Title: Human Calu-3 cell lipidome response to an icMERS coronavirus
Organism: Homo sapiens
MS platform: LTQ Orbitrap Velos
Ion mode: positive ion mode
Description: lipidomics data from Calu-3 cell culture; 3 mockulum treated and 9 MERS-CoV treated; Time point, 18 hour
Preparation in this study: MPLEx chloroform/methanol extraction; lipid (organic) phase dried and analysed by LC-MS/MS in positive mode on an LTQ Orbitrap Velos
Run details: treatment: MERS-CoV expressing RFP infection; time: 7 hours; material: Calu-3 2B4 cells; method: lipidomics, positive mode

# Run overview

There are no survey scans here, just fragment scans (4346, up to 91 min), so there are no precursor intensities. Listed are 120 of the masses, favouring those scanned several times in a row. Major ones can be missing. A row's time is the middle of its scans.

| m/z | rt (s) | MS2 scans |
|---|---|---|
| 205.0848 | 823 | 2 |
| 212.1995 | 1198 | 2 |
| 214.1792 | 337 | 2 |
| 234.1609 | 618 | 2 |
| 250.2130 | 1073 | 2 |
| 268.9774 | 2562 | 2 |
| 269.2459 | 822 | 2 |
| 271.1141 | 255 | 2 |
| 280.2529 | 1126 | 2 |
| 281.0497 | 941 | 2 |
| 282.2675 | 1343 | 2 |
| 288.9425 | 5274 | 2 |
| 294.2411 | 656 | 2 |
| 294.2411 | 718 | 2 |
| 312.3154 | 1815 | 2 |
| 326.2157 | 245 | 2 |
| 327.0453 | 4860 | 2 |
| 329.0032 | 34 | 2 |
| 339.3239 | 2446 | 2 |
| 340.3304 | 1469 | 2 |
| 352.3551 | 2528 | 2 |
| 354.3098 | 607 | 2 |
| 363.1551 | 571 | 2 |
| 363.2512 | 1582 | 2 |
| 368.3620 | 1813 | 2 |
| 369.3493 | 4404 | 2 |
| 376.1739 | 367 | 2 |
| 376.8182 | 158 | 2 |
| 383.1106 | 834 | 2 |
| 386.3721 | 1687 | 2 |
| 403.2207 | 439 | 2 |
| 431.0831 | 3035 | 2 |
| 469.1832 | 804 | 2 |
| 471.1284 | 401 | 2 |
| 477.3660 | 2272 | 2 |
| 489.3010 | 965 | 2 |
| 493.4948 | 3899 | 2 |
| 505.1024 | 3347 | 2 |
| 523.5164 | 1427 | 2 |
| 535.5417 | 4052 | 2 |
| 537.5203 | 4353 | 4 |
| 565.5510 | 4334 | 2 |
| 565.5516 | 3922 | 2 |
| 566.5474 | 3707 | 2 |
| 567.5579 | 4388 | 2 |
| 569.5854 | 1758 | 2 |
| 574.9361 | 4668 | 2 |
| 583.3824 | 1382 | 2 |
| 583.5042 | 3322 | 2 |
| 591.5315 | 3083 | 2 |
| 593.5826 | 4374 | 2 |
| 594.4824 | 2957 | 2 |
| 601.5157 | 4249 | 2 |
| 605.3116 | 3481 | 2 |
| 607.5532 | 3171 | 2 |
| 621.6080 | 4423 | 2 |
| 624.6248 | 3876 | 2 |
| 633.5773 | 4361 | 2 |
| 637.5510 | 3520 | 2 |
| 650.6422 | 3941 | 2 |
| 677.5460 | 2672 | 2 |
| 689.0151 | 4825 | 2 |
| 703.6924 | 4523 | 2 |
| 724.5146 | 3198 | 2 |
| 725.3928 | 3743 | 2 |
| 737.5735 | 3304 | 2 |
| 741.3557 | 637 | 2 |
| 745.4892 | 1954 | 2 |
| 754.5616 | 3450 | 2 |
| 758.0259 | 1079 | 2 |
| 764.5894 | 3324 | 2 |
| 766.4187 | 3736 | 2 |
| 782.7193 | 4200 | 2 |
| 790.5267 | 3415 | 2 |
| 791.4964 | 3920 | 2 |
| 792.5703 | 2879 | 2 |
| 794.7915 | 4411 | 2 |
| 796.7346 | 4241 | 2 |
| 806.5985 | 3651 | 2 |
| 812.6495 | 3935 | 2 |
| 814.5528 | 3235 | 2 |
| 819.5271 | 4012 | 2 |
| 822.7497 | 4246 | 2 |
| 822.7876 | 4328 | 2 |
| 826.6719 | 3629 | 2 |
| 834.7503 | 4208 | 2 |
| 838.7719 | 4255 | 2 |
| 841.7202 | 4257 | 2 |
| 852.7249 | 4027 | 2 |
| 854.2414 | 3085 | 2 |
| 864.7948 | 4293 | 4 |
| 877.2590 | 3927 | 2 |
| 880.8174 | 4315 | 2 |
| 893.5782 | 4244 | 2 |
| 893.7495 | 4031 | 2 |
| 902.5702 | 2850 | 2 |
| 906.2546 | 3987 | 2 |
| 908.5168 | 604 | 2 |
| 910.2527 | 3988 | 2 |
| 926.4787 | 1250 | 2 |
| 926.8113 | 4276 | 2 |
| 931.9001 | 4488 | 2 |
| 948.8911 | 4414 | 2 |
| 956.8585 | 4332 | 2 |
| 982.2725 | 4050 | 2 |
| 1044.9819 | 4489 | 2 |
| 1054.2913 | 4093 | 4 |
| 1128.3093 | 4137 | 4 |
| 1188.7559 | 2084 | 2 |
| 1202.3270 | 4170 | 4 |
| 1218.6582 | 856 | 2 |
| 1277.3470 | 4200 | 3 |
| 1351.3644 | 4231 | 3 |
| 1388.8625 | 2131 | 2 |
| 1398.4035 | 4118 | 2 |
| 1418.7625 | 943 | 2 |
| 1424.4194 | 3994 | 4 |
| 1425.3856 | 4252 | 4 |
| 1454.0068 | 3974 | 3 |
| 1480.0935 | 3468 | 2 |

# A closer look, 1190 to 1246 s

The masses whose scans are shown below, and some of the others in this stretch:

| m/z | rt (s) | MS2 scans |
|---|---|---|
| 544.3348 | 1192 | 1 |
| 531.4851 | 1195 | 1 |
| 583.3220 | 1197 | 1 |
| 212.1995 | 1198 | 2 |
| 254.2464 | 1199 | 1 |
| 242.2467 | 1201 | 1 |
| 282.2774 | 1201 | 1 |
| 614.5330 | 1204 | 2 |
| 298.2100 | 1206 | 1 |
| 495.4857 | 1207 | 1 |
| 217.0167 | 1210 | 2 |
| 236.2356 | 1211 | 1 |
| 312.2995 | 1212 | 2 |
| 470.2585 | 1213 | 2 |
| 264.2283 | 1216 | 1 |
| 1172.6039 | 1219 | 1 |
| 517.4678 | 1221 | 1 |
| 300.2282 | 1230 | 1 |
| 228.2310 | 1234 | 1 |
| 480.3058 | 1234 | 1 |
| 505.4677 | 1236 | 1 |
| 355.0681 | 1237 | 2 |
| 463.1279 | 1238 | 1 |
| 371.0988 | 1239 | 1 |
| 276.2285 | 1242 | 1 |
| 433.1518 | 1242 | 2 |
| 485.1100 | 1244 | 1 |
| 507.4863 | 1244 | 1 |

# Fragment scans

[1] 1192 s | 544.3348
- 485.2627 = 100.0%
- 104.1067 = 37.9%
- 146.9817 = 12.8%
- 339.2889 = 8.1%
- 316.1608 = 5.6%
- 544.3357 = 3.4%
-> Lipid LPC 18:1 (C26H52NO7P, [M+Na]+), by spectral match.
Peak formulas, by exact mass:
544.3357: C26H52NNaO7P+ (precursor)
485.2627: C23H43NaO7P+
339.2889: C21H39O3+
146.9817: C2H5NaO4P+
104.1067: C5H14NO+

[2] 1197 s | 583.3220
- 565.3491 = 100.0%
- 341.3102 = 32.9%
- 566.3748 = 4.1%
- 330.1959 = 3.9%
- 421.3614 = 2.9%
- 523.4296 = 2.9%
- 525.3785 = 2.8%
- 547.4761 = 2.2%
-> Tentative composition C27H52O11P+. This scan alone may not settle the call. Some main peaks are unassigned, so the spectrum may be mixed.

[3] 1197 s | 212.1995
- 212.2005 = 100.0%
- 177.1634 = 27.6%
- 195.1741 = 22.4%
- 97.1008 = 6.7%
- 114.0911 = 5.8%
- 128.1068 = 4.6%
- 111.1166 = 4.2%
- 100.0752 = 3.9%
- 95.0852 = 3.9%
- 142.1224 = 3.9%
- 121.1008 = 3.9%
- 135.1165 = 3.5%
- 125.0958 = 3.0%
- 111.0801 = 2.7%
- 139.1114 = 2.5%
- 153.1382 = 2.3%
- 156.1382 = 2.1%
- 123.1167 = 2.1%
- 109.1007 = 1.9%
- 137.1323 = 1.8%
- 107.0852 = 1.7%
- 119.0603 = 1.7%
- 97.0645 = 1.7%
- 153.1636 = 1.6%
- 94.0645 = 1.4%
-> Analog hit: delta-Tridecalactone | CCCCCCCCC1CCCC(=O)O1 | [M+H]+ | delta -0.9840 | +HN -O. Formula C13H25NO, [M+H]+. Likely change: O replaced by NH (such as acid to amide). The scaffold is a hypothesis.
Peak formulas, by exact mass:
212.2005: C13H26NO+ (precursor)
195.1741: C13H23O+
177.1634: C13H21+
156.1382: C9H18NO+
142.1224: C8H16NO+
139.1114: C9H15O+
137.1323: C10H17+
135.1165: C10H15+
128.1068: C7H14NO+
125.0958: C8H13O+
123.1167: C9H15+
114.0911: C6H12NO+
111.1166: C8H15+
109.1007: C8H13+
107.0852: C8H11+
100.0752: C5H10NO+
97.1008: C7H13+
95.0852: C7H11+

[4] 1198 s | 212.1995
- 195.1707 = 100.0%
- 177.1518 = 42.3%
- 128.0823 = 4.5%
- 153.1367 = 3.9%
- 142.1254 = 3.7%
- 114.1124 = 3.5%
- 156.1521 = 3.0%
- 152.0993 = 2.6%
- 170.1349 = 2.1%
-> Tentative composition C13H26NO+.

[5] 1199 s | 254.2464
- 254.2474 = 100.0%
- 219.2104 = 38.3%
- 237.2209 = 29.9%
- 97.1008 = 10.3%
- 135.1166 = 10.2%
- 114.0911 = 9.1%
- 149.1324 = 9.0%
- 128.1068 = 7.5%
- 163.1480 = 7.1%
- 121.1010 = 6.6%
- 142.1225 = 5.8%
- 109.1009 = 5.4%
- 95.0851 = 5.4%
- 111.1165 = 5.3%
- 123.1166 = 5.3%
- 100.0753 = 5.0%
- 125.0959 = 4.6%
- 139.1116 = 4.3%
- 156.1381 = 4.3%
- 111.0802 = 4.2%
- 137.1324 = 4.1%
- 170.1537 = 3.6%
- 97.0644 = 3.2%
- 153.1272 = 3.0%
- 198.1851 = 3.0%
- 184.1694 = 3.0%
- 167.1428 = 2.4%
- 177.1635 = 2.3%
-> Likely formula C16H31NO ([M+H]+, ion C16H32NO+). Class: Fatty Acyls.
Peak formulas, by exact mass:
254.2474: C16H32NO+ (precursor)
237.2209: C16H29O+
219.2104: C16H27+
198.1851: C12H24NO+
184.1694: C11H22NO+
177.1635: C13H21+
170.1537: C10H20NO+
167.1428: C11H19O+
156.1381: C9H18NO+
153.1272: C10H17O+
142.1225: C8H16NO+
139.1116: C9H15O+
137.1324: C10H17+
135.1166: C10H15+
128.1068: C7H14NO+
125.0959: C8H13O+
123.1166: C9H15+
121.1010: C9H13+
114.0911: C6H12NO+
111.1165: C8H15+
111.0802: C7H11O+
109.1009: C8H13+
100.0753: C5H10NO+
97.1008: C7H13+
97.0644: C6H9O+
95.0851: C7H11+

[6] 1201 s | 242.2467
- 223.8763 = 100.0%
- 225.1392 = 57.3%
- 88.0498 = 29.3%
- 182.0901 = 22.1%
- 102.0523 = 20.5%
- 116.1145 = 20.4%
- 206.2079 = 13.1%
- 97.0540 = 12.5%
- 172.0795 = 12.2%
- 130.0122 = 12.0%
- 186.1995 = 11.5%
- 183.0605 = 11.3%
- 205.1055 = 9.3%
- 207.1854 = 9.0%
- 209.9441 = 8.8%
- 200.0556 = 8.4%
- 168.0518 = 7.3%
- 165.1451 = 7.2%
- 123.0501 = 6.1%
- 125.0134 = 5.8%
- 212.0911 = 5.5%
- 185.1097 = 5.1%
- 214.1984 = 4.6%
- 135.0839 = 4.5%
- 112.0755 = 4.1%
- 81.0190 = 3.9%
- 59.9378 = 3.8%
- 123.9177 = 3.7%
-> Tentative composition C15H32NO+. This scan alone may not settle the call. Some main peaks are unassigned, so the spectrum may be mixed.

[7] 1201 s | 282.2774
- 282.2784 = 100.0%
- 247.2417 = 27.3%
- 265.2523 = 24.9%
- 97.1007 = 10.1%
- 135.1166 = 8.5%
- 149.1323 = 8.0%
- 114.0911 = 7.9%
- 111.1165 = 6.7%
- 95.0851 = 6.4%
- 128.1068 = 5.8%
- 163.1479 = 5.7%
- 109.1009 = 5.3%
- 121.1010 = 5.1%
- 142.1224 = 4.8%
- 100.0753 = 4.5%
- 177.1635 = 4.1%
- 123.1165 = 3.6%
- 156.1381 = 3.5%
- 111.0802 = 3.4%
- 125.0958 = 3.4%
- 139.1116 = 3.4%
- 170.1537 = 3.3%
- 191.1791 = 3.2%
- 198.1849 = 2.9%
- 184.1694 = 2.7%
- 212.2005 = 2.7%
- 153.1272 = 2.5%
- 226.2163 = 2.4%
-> A weak lead: FA 18:1 amide, C18H35NO, [M+H]+.
Peak formulas, by exact mass:
282.2784: C18H36NO+ (precursor)
265.2523: C18H33O+
247.2417: C18H31+
226.2163: C14H28NO+
212.2005: C13H26NO+
198.1849: C12H24NO+
184.1694: C11H22NO+
170.1537: C10H20NO+
156.1381: C9H18NO+
153.1272: C10H17O+
149.1323: C11H17+
142.1224: C8H16NO+
139.1116: C9H15O+
135.1166: C10H15+
128.1068: C7H14NO+
125.0958: C8H13O+
123.1165: C9H15+
121.1010: C9H13+
114.0911: C6H12NO+
111.1165: C8H15+
111.0802: C7H11O+
109.1009: C8H13+
100.0753: C5H10NO+
97.1007: C7H13+
95.0851: C7H11+

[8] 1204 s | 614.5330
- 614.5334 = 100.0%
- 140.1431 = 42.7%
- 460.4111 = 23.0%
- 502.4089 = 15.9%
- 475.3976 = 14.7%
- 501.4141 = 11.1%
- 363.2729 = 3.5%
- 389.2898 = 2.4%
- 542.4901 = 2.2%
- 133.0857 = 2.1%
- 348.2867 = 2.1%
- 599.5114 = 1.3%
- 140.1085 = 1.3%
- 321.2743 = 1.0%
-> Reads as inorganic or metal-containing ion. This scan alone may not settle the call.

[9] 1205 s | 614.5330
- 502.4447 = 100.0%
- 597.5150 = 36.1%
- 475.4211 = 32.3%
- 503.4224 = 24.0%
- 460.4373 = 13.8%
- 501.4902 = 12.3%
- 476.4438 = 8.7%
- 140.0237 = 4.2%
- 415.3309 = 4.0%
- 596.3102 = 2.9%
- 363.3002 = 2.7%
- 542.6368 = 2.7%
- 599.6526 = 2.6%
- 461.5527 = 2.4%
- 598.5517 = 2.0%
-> Reads as inorganic or metal-containing ion. This scan alone may not settle the call.

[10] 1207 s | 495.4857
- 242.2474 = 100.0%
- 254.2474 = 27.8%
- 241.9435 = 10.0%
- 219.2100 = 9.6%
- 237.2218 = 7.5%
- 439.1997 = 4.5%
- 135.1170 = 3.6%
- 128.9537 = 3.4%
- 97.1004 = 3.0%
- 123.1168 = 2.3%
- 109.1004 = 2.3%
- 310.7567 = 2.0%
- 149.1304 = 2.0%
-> Tentative composition C31H63N2O2+.
Peak formulas, by exact mass:
254.2474: C16H32NO+
242.2474: C15H32NO+
237.2218: C16H29O+
219.2100: C16H27+
Structure candidates for C31H62N2O2 [M+H]+, most likely first:
N-[(pentadecanoylamino)methyl]pentadecanamide, CCCCCCCCCCCCCCC(=O)NCNC(=O)CCCCCCCCCCCCCC, p=0.24
something else, p=0.76

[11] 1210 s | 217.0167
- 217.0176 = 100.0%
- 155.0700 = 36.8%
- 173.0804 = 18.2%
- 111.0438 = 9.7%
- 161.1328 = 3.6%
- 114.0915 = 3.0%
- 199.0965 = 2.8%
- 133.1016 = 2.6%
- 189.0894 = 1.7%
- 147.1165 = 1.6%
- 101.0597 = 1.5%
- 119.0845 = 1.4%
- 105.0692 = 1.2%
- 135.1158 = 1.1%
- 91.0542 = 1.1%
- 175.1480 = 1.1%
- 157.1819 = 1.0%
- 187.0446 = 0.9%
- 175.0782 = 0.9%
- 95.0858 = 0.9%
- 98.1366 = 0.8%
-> Low-mass fragments fit 111.0438 C6H7O2+.

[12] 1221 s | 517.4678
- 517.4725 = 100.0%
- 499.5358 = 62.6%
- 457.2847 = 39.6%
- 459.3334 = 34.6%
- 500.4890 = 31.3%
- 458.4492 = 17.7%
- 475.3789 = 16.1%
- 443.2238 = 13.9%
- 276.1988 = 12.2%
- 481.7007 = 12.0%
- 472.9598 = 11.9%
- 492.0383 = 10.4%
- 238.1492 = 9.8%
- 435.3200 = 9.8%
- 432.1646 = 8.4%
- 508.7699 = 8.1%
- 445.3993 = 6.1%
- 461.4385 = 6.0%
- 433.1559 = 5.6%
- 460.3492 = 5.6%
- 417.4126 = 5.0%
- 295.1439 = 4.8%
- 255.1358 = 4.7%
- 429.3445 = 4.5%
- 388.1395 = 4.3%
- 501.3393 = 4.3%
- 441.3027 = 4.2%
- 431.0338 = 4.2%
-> Tentative composition C31H62N2NaO2+. This ion alone may not settle the call. Some main peaks are unassigned, so the spectrum may be mixed.

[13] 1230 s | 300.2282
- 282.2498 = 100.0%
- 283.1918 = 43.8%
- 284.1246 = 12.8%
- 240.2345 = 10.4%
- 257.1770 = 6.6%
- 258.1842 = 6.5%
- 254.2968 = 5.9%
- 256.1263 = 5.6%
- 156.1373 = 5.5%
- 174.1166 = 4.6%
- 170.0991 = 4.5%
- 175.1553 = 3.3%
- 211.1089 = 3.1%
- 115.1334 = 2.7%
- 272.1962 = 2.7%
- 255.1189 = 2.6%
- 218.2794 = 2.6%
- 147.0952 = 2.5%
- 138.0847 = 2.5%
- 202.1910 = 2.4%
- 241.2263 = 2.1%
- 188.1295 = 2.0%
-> The ion is C18H31NNaO+. This ion alone may not settle the call.

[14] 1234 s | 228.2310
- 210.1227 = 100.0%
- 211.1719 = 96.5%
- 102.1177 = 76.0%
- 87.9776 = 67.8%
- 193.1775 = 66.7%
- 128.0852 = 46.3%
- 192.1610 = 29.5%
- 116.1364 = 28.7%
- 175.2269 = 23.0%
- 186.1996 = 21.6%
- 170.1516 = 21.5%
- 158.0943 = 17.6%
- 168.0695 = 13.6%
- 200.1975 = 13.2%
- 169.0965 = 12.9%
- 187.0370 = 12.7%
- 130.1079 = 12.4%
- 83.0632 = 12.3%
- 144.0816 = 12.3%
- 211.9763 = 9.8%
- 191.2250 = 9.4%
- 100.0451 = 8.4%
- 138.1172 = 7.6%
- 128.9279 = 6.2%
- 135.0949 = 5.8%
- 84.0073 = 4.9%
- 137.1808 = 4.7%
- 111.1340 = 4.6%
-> Tentative composition C14H30NO+. Some main peaks are unassigned, so the spectrum may be mixed.

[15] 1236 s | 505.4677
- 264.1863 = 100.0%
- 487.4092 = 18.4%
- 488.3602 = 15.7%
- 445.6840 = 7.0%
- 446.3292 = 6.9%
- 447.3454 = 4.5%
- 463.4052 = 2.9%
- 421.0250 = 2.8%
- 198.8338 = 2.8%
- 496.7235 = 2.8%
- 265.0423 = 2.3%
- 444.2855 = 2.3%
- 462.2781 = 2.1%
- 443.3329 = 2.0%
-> Tentative composition C30H62N2NaO2+. This ion alone may not settle the call.

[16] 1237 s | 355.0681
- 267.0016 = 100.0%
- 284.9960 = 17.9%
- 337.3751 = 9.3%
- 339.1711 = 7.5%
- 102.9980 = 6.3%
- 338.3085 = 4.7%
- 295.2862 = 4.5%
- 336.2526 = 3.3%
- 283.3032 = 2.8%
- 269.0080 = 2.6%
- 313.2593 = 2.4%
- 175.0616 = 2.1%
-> Reads as siloxane background ion. This scan alone may not settle the call.

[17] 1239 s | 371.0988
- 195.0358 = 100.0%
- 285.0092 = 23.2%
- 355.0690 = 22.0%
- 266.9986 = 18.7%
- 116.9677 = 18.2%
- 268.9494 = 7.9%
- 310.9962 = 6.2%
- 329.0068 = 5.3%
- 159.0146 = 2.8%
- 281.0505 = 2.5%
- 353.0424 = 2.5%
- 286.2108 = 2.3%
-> Reads as siloxane background ion.

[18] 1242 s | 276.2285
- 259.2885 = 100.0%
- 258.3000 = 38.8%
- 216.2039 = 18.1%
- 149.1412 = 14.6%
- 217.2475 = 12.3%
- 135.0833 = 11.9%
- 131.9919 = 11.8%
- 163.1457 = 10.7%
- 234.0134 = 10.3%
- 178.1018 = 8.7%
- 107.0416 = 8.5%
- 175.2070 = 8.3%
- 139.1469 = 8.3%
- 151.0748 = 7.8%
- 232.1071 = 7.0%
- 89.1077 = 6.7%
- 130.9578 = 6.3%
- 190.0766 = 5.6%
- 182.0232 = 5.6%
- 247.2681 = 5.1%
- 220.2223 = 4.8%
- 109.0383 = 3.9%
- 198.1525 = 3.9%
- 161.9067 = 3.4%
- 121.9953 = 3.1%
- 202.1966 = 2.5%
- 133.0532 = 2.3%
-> The ion is C16H31NNaO+. This ion alone may not settle the call. Some main peaks are unassigned, so the spectrum may be mixed.

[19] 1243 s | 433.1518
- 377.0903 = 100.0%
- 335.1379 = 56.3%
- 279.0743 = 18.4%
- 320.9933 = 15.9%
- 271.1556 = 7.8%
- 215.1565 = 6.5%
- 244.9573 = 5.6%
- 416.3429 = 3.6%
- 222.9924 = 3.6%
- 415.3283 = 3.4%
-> Precursor loses C4H8 to 377.0903. Ranked ion formulas (unconfirmed): C20H25N4O5S+ 0.48.

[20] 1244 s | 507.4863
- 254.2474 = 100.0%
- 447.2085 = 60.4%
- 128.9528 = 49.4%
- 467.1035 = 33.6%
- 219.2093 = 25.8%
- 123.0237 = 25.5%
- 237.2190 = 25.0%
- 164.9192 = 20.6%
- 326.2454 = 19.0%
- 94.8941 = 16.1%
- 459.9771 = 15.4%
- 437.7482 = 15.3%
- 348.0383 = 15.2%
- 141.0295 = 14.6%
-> Tentative composition C32H63N2O2+. This scan alone may not settle the call.

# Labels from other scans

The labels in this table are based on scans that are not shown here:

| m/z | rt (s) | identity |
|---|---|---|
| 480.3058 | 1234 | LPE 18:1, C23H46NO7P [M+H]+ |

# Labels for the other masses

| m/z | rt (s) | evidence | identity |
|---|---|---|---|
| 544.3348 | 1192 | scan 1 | putatively LPC 18:1, C26H52NO7P [M+Na]+ |
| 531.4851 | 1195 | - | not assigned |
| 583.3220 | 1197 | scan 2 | tentatively C27H52O11P+ (the spectrum may be mixed) |
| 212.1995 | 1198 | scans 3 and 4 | probably C13H25NO [M+H]+ |
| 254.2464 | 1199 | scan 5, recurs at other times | probably C16H31NO [M+H]+ (perhaps background, or a peak's tail) |
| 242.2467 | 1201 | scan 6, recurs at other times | tentatively C15H32NO+ (the spectrum may be mixed) (perhaps background, or a peak's tail) |
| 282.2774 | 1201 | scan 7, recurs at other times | tentatively FA 18:1 amide, C18H35NO [M+H]+, usually a lab contaminant (perhaps background, or a peak's tail) |
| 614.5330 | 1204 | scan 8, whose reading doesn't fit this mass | not assigned |
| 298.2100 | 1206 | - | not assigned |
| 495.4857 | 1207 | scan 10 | tentatively C31H63N2O2+ |
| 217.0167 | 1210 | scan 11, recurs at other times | not assigned (perhaps background, or a peak's tail) |
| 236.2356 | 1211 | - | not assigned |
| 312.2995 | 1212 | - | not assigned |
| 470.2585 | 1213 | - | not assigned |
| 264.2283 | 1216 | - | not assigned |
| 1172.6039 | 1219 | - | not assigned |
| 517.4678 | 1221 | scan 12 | tentatively C31H62N2NaO2+ (the spectrum may be mixed) |
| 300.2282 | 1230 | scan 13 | probably C18H31NNaO+ |
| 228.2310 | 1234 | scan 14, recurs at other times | tentatively C14H30NO+ (the spectrum may be mixed) (perhaps background, or a peak's tail) |
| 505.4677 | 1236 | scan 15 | tentatively C30H62N2NaO2+ |
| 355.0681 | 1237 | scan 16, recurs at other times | probably a siloxane background ion (perhaps background, or a peak's tail) |
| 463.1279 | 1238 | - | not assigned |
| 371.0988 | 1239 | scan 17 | probably a siloxane background ion |
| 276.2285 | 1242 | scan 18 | probably C16H31NNaO+ (the spectrum may be mixed) |
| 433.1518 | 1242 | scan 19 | not assigned |
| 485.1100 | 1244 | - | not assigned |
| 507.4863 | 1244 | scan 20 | tentatively C32H63N2O2+ |